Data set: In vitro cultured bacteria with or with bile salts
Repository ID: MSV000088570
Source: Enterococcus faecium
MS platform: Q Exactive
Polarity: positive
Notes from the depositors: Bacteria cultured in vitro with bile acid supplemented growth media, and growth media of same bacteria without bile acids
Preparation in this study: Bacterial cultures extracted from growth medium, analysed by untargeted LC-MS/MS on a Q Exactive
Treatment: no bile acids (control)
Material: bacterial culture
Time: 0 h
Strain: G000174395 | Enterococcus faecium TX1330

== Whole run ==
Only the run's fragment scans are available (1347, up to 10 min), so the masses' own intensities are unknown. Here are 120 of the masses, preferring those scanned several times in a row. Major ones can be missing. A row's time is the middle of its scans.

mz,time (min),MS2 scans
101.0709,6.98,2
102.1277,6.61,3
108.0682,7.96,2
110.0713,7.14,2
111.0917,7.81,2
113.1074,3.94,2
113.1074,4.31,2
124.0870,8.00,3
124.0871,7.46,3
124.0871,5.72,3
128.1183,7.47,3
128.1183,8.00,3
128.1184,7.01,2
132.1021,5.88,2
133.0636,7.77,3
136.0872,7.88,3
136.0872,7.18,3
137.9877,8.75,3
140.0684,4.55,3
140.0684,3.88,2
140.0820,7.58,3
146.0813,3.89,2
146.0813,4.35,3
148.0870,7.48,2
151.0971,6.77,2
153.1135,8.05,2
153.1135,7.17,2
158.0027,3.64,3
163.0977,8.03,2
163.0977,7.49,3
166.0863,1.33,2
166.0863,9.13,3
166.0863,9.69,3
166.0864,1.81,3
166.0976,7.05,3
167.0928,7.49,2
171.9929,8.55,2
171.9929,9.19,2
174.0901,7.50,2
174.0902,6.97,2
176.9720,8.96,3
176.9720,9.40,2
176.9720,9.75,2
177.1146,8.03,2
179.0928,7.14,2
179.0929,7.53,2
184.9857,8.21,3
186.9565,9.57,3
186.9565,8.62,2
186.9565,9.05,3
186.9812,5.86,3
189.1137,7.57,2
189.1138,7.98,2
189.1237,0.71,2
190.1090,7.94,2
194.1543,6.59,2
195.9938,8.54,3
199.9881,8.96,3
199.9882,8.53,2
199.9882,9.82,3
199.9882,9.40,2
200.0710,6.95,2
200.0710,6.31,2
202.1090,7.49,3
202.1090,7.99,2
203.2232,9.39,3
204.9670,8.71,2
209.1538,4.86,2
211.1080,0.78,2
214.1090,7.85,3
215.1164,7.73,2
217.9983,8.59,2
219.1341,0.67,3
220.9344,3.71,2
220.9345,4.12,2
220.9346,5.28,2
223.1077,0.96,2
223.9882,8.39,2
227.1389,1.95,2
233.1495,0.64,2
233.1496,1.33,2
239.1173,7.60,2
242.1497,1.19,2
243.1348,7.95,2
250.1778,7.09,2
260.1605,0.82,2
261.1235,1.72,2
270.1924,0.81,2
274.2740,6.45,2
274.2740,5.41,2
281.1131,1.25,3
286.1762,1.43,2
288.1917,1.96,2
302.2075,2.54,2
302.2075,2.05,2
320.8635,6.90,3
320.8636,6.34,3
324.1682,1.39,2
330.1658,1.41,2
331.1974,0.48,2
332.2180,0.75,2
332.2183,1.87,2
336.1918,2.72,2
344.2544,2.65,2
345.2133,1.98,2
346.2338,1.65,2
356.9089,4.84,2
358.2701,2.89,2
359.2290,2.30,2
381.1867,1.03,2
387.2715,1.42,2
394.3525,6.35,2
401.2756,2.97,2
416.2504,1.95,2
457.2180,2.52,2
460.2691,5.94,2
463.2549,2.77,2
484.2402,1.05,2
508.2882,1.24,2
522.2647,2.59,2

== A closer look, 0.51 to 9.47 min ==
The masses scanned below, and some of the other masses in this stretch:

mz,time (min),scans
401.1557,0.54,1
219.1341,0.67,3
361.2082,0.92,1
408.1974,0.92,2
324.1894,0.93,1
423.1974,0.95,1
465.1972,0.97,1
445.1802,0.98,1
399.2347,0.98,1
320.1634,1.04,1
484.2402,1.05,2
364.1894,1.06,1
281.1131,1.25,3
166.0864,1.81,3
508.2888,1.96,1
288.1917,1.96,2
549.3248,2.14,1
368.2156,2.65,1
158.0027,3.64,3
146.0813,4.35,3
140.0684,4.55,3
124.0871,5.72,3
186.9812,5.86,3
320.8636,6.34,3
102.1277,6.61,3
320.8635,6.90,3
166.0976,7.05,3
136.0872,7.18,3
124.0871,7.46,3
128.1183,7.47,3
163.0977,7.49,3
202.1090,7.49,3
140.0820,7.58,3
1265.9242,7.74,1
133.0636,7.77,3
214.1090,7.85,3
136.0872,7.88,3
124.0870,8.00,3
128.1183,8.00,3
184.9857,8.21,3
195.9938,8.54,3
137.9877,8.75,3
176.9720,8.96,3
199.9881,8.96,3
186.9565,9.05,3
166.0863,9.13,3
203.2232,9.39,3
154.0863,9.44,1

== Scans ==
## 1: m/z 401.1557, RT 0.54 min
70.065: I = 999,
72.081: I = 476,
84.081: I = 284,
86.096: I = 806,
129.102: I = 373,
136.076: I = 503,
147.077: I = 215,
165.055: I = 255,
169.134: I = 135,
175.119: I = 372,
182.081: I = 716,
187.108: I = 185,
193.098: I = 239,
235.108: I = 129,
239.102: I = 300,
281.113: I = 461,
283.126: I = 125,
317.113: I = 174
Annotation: Ion C17H25N2O9+, likely [M+H]+ of C17H24N2O9; structure open.
Peak formulas, by exact mass: 70.065 = C4H8N+; 72.081 = C4H10N+; 84.081 = C5H10N+; 86.096 = C5H12N+; 136.076 = C8H10NO+; 147.077 = C5H11N2O3+; 165.055 = C9H9O3+; 169.134 = C9H17N2O+; 182.081 = C9H12NO3+; 187.108 = C8H15N2O3+; 193.098 = C10H13N2O2+; 235.108 = C12H15N2O3+; 239.102 = C11H15N2O4+; 281.113 = C13H17N2O5+; 317.113 = C16H17N2O5+

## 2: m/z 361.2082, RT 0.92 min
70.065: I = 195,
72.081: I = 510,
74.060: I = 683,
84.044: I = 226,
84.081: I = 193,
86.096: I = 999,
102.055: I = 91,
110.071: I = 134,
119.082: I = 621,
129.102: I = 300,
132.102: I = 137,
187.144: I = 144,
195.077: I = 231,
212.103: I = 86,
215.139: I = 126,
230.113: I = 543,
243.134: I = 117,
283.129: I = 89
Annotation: Ion C15H29N4O6+, likely [M+H]+ of C15H28N4O6; structure open.
Peak formulas, by exact mass: 70.065 = C4H8N+; 72.081 = C4H10N+; 74.060 = C3H8NO+; 84.044 = C4H6NO+; 84.081 = C5H10N+; 86.096 = C5H12N+; 102.055 = C4H8NO2+; 110.071 = C5H8N3+; 119.082 = C4H11N2O2+; 132.102 = C6H14NO2+; 187.144 = C9H19N2O2+; 195.077 = C9H11N2O3+; 212.103 = C9H14N3O3+; 215.139 = C10H19N2O3+; 230.113 = C9H16N3O4+; 243.134 = C11H19N2O4+; 283.129 = C13H19N2O5+

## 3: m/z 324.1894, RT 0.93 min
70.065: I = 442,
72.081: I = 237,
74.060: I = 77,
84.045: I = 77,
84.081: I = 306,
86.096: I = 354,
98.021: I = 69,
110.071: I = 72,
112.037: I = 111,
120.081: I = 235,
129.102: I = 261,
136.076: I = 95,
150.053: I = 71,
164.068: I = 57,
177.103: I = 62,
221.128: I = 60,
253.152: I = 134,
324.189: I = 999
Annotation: Tentative composition C14H27N3NaO4+.
Peak formulas, by exact mass: 70.065 = C4H8N+; 72.081 = C4H10N+; 74.060 = C3H8NO+; 84.045 = C4H6NO+; 84.081 = C5H10N+; 86.096 = C5H12N+; 98.021 = C2H5NNaO2+; 110.071 = C5H8N3+; 112.037 = C3H7NNaO2+; 120.081 = C8H10N+; 136.076 = C8H10NO+; 150.053 = C6H9NNaO2+; 164.068 = C7H11NNaO2+; 177.103 = C10H13N2O+; 221.128 = C12H17N2O2+; 253.152 = C11H22N2NaO3+ loss of C3H5NO; 324.189 = C14H27N3NaO4+ precursor

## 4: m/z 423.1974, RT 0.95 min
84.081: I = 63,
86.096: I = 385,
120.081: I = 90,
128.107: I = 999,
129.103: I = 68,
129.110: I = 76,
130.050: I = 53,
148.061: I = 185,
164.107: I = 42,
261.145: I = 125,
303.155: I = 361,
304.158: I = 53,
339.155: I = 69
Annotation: [M+H]+ of C17H30N2O10; a weak lead is N-Fructosyl isoleucylglutamate, CCC(C)C(NCC1(O)OCC(O)C(O)C1O)C(=O)NC(CCC(=O)O)C(=O)O or something close to it. Likely class: Carboxylic acids and derivatives.
Peak formulas, by exact mass: 84.081 = C5H10N+; 86.096 = C5H12N+; 120.081 = C8H10N+; 128.107 = C7H14NO+; 130.050 = C5H8NO3+; 148.061 = C5H10NO4+; 164.107 = C10H14NO+; 261.145 = C11H21N2O5+; 303.155 = C13H23N2O6+; 339.155 = C16H23N2O6+
Chance of each structure for C17H30N2O10 [M+H]+: N-Fructosyl isoleucylglutamate, CCC(C)C(NCC1(O)OCC(O)C(O)C1O)C(=O)NC(CCC(=O)O)C(=O)O (17%); something else (83%)

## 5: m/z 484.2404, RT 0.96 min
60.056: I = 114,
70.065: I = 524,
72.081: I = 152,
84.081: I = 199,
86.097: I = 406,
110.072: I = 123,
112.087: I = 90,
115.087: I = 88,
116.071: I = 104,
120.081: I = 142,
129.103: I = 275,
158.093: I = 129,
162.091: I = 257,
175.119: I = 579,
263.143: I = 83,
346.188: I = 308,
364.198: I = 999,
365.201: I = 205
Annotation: Tentative composition C21H34N5O8+. Another ion of the same compound would help confirm this.
Peak formulas, by exact mass: 70.065 = C4H8N+; 72.081 = C4H10N+; 84.081 = C5H10N+; 86.097 = C5H12N+; 110.072 = C5H8N3+; 112.087 = C5H10N3+; 115.087 = C5H11N2O+; 116.071 = C5H10NO2+; 120.081 = C8H10N+; 158.093 = C6H12N3O2+; 162.091 = C10H12NO+; 175.119 = C6H15N4O2+

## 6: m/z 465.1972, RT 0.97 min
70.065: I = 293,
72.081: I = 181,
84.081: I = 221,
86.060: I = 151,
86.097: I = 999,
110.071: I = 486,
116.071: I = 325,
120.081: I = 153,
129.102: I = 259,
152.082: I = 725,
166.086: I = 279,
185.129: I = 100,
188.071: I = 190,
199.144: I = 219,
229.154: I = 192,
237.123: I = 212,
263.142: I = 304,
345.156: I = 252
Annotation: Ion C21H29N4O8+, likely [M+H]+ of C21H28N4O8; structure open. Likely class: Carboxylic acids and derivatives.
Peak formulas, by exact mass: 70.065 = C4H8N+; 72.081 = C4H10N+; 84.081 = C5H10N+; 86.060 = C4H8NO+; 86.097 = C5H12N+; 110.071 = C5H8N3+; 116.071 = C5H10NO2+; 120.081 = C8H10N+; 152.082 = C7H10N3O+; 166.086 = C9H12NO2+; 185.129 = C9H17N2O2+; 188.071 = C11H10NO2+; 199.144 = C10H19N2O2+; 229.154 = C11H21N2O3+; 237.123 = C12H17N2O3+

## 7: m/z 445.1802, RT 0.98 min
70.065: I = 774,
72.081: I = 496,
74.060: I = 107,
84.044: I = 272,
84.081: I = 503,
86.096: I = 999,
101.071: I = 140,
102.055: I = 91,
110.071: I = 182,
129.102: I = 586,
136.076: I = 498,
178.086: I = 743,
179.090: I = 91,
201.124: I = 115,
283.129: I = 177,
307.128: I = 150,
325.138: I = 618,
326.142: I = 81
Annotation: Elutes with scan 4, and together they fit one molecule, C17H30N2O10, as [M+H]+ there and [M+Na]+ here. Without that clue: Tentative composition C19H29N2O10+. This scan alone may not settle the call.
Peak formulas, by exact mass: 70.065 = C4H8N+; 72.081 = C4H10N+; 74.060 = C3H8NO+; 84.044 = C4H6NO+; 84.081 = C5H10N+; 86.096 = C5H12N+; 101.071 = C4H9N2O+; 102.055 = C4H8NO2+; 136.076 = C8H10NO+; 178.086 = C10H12NO2+; 201.124 = C9H17N2O3+; 283.129 = C13H19N2O5+

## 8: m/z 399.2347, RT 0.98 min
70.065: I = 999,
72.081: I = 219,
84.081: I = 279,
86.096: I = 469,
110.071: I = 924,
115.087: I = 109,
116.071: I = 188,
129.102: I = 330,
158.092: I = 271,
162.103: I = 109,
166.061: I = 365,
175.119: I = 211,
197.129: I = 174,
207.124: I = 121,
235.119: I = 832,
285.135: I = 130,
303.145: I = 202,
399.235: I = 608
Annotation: [M+H]+ of C17H30N6O5; a weak lead is Pyroglutamylisoleucylarginine, CCC(C)C(NC(=O)C1CCC(=O)N1)C(=O)NC(CCCN=C(N)N)C(=O)O or something close to it.
Peak formulas, by exact mass: 70.065 = C4H8N+; 72.081 = C4H10N+; 84.081 = C5H10N+; 86.096 = C5H12N+; 110.071 = C5H8N3+; 115.087 = C5H11N2O+; 116.071 = C5H10NO2+; 158.092 = C6H12N3O2+; 162.103 = C9H12N3+; 166.061 = C7H8N3O2+; 175.119 = C6H15N4O2+; 197.129 = C10H17N2O2+; 207.124 = C10H15N4O+; 235.119 = C11H15N4O2+; 285.135 = C15H17N4O2+; 303.145 = C15H19N4O3+; 399.235 = C17H31N6O5+ precursor

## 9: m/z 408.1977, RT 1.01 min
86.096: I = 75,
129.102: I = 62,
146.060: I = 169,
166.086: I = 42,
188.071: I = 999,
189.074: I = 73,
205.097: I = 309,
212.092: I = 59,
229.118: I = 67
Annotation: Ion C16H30N3O9+, likely [M+H]+ of C16H29N3O9; structure open. This scan alone may not settle the call.
Peak formulas, by exact mass: 86.096 = C5H12N+; 146.060 = C9H8NO+; 166.086 = C9H12NO2+; 188.071 = C11H10NO2+; 205.097 = C11H13N2O2+; 212.092 = C10H14NO4+; 229.118 = C10H17N2O4+
Chance of each structure for C16H29N3O9 [M+H]+: CC(C)CC(NC(=O)C(N)CC(=O)NC1OC(CO)C(O)C(O)C1O)C(=O)O (in silico) (10%); CCC(C)C(NC(=O)C(N)CC(=O)NC1OC(CO)C(O)C(O)C1O)C(=O)O (in silico) (3%); something else (87%)

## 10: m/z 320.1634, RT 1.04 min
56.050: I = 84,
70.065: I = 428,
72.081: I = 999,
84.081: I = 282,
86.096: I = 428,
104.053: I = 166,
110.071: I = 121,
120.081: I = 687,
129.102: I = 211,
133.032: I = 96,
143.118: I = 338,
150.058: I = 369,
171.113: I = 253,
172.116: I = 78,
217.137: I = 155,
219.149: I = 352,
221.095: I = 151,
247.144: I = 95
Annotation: Ion C13H26N3O4S+, likely [M+H]+ of C13H25N3O4S; structure open.
Peak formulas, by exact mass: 56.050 = C3H6N+; 70.065 = C4H8N+; 72.081 = C4H10N+; 84.081 = C5H10N+; 86.096 = C5H12N+; 104.053 = C4H10NS+; 110.071 = C5H8N3+; 120.081 = C8H10N+; 133.032 = C5H9O2S+; 143.118 = C7H15N2O+; 150.058 = C5H12NO2S+; 171.113 = C8H15N2O2+; 217.137 = C10H21N2OS+; 219.149 = C13H19N2O+; 221.095 = C8H17N2O3S+ loss of C5H9NO
Chance of each structure for C13H25N3O4S [M+H]+: Val-Ala-Met, CSCCC(NC(=O)C(C)NC(=O)C(N)C(C)C)C(=O)O (28%); something else (72%)

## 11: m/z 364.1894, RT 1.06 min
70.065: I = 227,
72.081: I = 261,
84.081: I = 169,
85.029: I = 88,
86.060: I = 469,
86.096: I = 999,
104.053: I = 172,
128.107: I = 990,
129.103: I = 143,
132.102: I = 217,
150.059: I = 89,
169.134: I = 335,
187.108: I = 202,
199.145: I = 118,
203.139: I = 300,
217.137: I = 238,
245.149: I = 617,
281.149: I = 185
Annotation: Ion C15H30N3O5S+, likely [M+H]+ of C15H29N3O5S; structure open.
Peak formulas, by exact mass: 70.065 = C4H8N+; 72.081 = C4H10N+; 84.081 = C5H10N+; 85.029 = C4H5O2+; 86.060 = C4H8NO+; 86.096 = C5H12N+; 104.053 = C4H10NS+; 128.107 = C7H14NO+; 132.102 = C6H14NO2+; 150.059 = C5H12NO2S+; 169.134 = C9H17N2O+; 187.108 = C8H15N2O3+; 199.145 = C10H19N2O2+; 203.139 = C9H19N2O3+; 217.137 = C10H21N2OS+; 245.149 = C11H21N2O4+; 281.149 = C14H21N2O4+

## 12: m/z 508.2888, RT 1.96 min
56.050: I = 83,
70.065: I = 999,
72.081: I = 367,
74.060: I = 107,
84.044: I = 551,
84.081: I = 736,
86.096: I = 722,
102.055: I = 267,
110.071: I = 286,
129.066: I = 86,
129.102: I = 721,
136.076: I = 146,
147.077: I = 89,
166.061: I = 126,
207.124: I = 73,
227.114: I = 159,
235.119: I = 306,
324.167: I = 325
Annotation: Ion C23H38N7O6+, likely [M+H]+ of C23H37N7O6; structure open. This scan alone may not settle the call.
Peak formulas, by exact mass: 56.050 = C3H6N+; 70.065 = C4H8N+; 72.081 = C4H10N+; 74.060 = C3H8NO+; 84.044 = C4H6NO+; 84.081 = C5H10N+; 86.096 = C5H12N+; 102.055 = C4H8NO2+; 110.071 = C5H8N3+; 129.066 = C5H9N2O2+; 136.076 = C8H10NO+; 147.077 = C5H11N2O3+; 166.061 = C7H8N3O2+; 207.124 = C10H15N4O+; 227.114 = C9H15N4O3+; 324.167 = C14H22N5O4+
Chance of each structure for C23H37N7O6 [M+H]+: CC(C)CC(NC(=O)C(C)N)C(=O)N1CCCC1C(=O)NC(Cc1c[nH]cn1)C(=O)NC(C)C(=O)O (20%); CCC(C)C(NC(=O)C(C)N)C(=O)N1CCCC1C(=O)NC(Cc1cnc[nH]1)C(=O)NC(C)C(=O)O (in silico) (6%); something else (74%)

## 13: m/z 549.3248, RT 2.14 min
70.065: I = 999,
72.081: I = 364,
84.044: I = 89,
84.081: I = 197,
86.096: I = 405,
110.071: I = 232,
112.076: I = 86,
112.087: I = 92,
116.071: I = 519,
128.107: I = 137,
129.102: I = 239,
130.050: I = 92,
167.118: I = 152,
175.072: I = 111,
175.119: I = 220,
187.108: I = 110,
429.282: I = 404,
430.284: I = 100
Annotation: Tentative formulas, best first: C23H45N6O9+ 0.46. By mass alone: 167.118 C9H15N2O+, 130.050 C5H8NO3+, 128.107 C7H14NO+, 116.071 C5H10NO2+, 112.087 C5H10N3+, 112.076 C6H10NO+, 110.071 C5H8N3+, 86.096 C5H12N+, 84.081 C5H10N+, 84.044 C4H6NO+, 72.081 C4H10N+, 70.065 C4H8N+. Often a marker: 110.071 (histidine immonium), 86.096 (leucine or isoleucine immonium), 84.081 (lysine or pipecolate immonium); isomers are possible.

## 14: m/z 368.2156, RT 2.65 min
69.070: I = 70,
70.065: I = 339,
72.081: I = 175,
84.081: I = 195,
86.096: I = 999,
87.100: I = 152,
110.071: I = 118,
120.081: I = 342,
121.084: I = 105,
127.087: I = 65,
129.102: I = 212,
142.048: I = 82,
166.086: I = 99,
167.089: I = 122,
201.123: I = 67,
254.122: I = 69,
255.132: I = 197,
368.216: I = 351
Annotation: Ion C16H31N3NaO5+, likely [M+Na]+ of C16H31N3O5; structure open.
Peak formulas, by exact mass: 69.070 = C5H9+; 70.065 = C4H8N+; 72.081 = C4H10N+; 84.081 = C5H10N+; 86.096 = C5H12N+; 110.071 = C5H8N3+; 120.081 = C8H10N+; 127.087 = C6H11N2O+; 142.048 = C4H9NNaO3+; 166.086 = C9H12NO2+; 201.123 = C9H17N2O3+; 255.132 = C10H20N2NaO4+; 368.216 = C16H31N3NaO5+ precursor

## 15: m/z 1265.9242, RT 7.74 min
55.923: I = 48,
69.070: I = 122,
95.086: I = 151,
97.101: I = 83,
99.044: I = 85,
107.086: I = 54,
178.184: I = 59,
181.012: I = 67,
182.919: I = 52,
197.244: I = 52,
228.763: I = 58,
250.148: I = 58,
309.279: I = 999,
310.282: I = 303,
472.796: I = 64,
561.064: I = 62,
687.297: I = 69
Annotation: By mass alone: 107.086 C8H11+, 99.044 C5H7O2+, 97.101 C7H13+, 95.086 C7H11+, 69.070 C5H9+.

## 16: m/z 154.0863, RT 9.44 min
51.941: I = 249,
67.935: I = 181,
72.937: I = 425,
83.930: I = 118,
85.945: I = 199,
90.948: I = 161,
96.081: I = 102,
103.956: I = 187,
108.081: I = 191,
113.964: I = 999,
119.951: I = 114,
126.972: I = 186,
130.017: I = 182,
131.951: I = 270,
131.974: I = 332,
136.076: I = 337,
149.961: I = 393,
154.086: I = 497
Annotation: Tentative composition C8H12NO2+. The call may need more than this one scan. Some main peaks are unassigned, so the spectrum may be mixed.

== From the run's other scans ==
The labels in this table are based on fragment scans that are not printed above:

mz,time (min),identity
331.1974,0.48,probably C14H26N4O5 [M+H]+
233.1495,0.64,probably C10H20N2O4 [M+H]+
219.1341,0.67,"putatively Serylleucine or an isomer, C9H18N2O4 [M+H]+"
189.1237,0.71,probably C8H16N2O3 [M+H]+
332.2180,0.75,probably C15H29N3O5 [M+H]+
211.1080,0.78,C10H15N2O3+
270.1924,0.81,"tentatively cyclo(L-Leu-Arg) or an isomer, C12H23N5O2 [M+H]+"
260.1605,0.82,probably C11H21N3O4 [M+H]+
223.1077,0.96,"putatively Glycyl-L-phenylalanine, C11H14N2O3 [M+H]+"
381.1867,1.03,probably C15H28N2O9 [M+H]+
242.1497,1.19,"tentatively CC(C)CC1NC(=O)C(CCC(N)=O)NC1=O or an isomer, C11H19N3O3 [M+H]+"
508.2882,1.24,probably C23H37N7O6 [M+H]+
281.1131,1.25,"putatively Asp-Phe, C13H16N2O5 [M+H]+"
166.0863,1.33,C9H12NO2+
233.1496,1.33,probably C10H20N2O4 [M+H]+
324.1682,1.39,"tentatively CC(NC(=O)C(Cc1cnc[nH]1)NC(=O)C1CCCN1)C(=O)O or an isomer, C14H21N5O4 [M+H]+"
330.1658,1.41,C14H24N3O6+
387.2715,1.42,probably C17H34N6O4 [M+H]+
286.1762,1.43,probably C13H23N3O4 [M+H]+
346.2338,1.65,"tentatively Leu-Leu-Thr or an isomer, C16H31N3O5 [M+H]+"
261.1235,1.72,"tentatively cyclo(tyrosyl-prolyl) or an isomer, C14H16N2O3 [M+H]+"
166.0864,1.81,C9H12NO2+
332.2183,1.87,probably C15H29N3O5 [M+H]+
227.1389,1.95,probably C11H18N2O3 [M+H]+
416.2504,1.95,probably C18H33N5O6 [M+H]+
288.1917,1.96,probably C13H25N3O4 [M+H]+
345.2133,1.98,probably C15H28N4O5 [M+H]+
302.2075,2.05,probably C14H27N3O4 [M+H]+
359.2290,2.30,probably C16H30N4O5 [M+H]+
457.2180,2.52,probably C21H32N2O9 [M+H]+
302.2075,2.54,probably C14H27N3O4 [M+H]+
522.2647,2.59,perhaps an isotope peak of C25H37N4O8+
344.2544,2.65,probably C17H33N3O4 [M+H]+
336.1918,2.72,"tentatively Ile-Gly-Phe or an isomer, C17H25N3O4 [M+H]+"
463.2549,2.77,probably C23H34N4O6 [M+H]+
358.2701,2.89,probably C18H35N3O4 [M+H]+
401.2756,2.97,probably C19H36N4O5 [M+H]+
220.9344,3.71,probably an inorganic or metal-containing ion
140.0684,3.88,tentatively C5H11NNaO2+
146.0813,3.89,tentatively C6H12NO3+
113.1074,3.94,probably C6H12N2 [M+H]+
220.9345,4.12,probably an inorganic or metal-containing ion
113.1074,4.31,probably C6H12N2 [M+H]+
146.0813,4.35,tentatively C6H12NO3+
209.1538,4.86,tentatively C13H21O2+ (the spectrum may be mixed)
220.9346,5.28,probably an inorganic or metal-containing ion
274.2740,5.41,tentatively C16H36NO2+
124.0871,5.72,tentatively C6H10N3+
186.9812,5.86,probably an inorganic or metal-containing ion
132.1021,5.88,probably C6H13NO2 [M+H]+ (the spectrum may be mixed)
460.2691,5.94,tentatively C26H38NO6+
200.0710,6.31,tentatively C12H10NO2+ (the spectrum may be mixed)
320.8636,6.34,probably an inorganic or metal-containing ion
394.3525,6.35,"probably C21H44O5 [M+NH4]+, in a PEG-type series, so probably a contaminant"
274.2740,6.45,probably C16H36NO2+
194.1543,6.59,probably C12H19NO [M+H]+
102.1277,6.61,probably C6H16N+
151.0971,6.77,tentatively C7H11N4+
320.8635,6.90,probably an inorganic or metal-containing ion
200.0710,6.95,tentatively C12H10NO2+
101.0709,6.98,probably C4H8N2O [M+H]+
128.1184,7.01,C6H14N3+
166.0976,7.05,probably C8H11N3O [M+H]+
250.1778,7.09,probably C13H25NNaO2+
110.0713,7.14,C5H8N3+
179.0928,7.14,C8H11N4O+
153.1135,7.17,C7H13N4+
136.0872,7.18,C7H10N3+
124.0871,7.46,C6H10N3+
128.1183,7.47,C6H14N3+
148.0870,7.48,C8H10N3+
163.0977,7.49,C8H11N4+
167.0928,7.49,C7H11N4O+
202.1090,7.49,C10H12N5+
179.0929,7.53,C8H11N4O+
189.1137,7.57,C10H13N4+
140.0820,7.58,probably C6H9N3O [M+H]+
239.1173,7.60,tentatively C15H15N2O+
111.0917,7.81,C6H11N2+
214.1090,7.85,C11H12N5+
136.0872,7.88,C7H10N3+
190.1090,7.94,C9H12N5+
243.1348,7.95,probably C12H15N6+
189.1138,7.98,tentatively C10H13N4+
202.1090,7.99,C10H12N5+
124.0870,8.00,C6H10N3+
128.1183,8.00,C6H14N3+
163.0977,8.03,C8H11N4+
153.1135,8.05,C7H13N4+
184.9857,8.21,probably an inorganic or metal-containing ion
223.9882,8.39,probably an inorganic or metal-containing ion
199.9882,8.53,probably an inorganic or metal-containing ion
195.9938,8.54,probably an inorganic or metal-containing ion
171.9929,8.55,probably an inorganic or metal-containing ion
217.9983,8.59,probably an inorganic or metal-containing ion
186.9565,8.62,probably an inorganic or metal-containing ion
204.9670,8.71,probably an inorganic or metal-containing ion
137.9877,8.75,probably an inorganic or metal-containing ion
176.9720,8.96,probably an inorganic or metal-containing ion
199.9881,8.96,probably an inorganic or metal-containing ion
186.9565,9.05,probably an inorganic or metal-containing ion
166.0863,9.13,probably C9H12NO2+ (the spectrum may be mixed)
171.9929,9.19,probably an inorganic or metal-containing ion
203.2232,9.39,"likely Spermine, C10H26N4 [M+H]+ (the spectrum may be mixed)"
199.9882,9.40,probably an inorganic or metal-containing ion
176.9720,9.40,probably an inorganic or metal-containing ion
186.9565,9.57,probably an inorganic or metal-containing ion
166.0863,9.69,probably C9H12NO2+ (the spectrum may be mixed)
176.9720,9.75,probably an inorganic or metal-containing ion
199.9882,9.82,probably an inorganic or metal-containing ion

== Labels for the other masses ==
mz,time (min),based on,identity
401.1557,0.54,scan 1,probably C17H24N2O9 [M+H]+
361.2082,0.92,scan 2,probably C15H28N4O6 [M+H]+
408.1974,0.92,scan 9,probably C16H29N3O9 [M+H]+
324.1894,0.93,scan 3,tentatively C14H27N3NaO4+
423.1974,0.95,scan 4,"tentatively N-Fructosyl isoleucylglutamate or an isomer, C17H30N2O10 [M+H]+"
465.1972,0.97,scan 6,probably C21H28N4O8 [M+H]+
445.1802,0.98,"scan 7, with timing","tentatively C19H29N2O10+, though it may just be [M+Na]+ of the molecule that gives 423.1974 (tentatively N-Fructosyl isoleucylglutamate or an isomer)"
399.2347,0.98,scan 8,"tentatively Pyroglutamylisoleucylarginine or an isomer, C17H30N6O5 [M+H]+"
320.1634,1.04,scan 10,probably C13H25N3O4S [M+H]+
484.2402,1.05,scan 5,tentatively C21H34N5O8+
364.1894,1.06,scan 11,probably C15H29N3O5S [M+H]+
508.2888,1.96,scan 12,probably C23H37N7O6 [M+H]+
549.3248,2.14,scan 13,no label
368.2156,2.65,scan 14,probably C16H31N3O5 [M+Na]+
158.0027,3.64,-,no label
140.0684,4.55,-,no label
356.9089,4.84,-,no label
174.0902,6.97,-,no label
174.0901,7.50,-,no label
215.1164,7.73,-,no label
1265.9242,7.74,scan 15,no label
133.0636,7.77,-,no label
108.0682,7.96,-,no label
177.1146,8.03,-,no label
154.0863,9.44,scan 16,tentatively C8H12NO2+ (the spectrum may be mixed)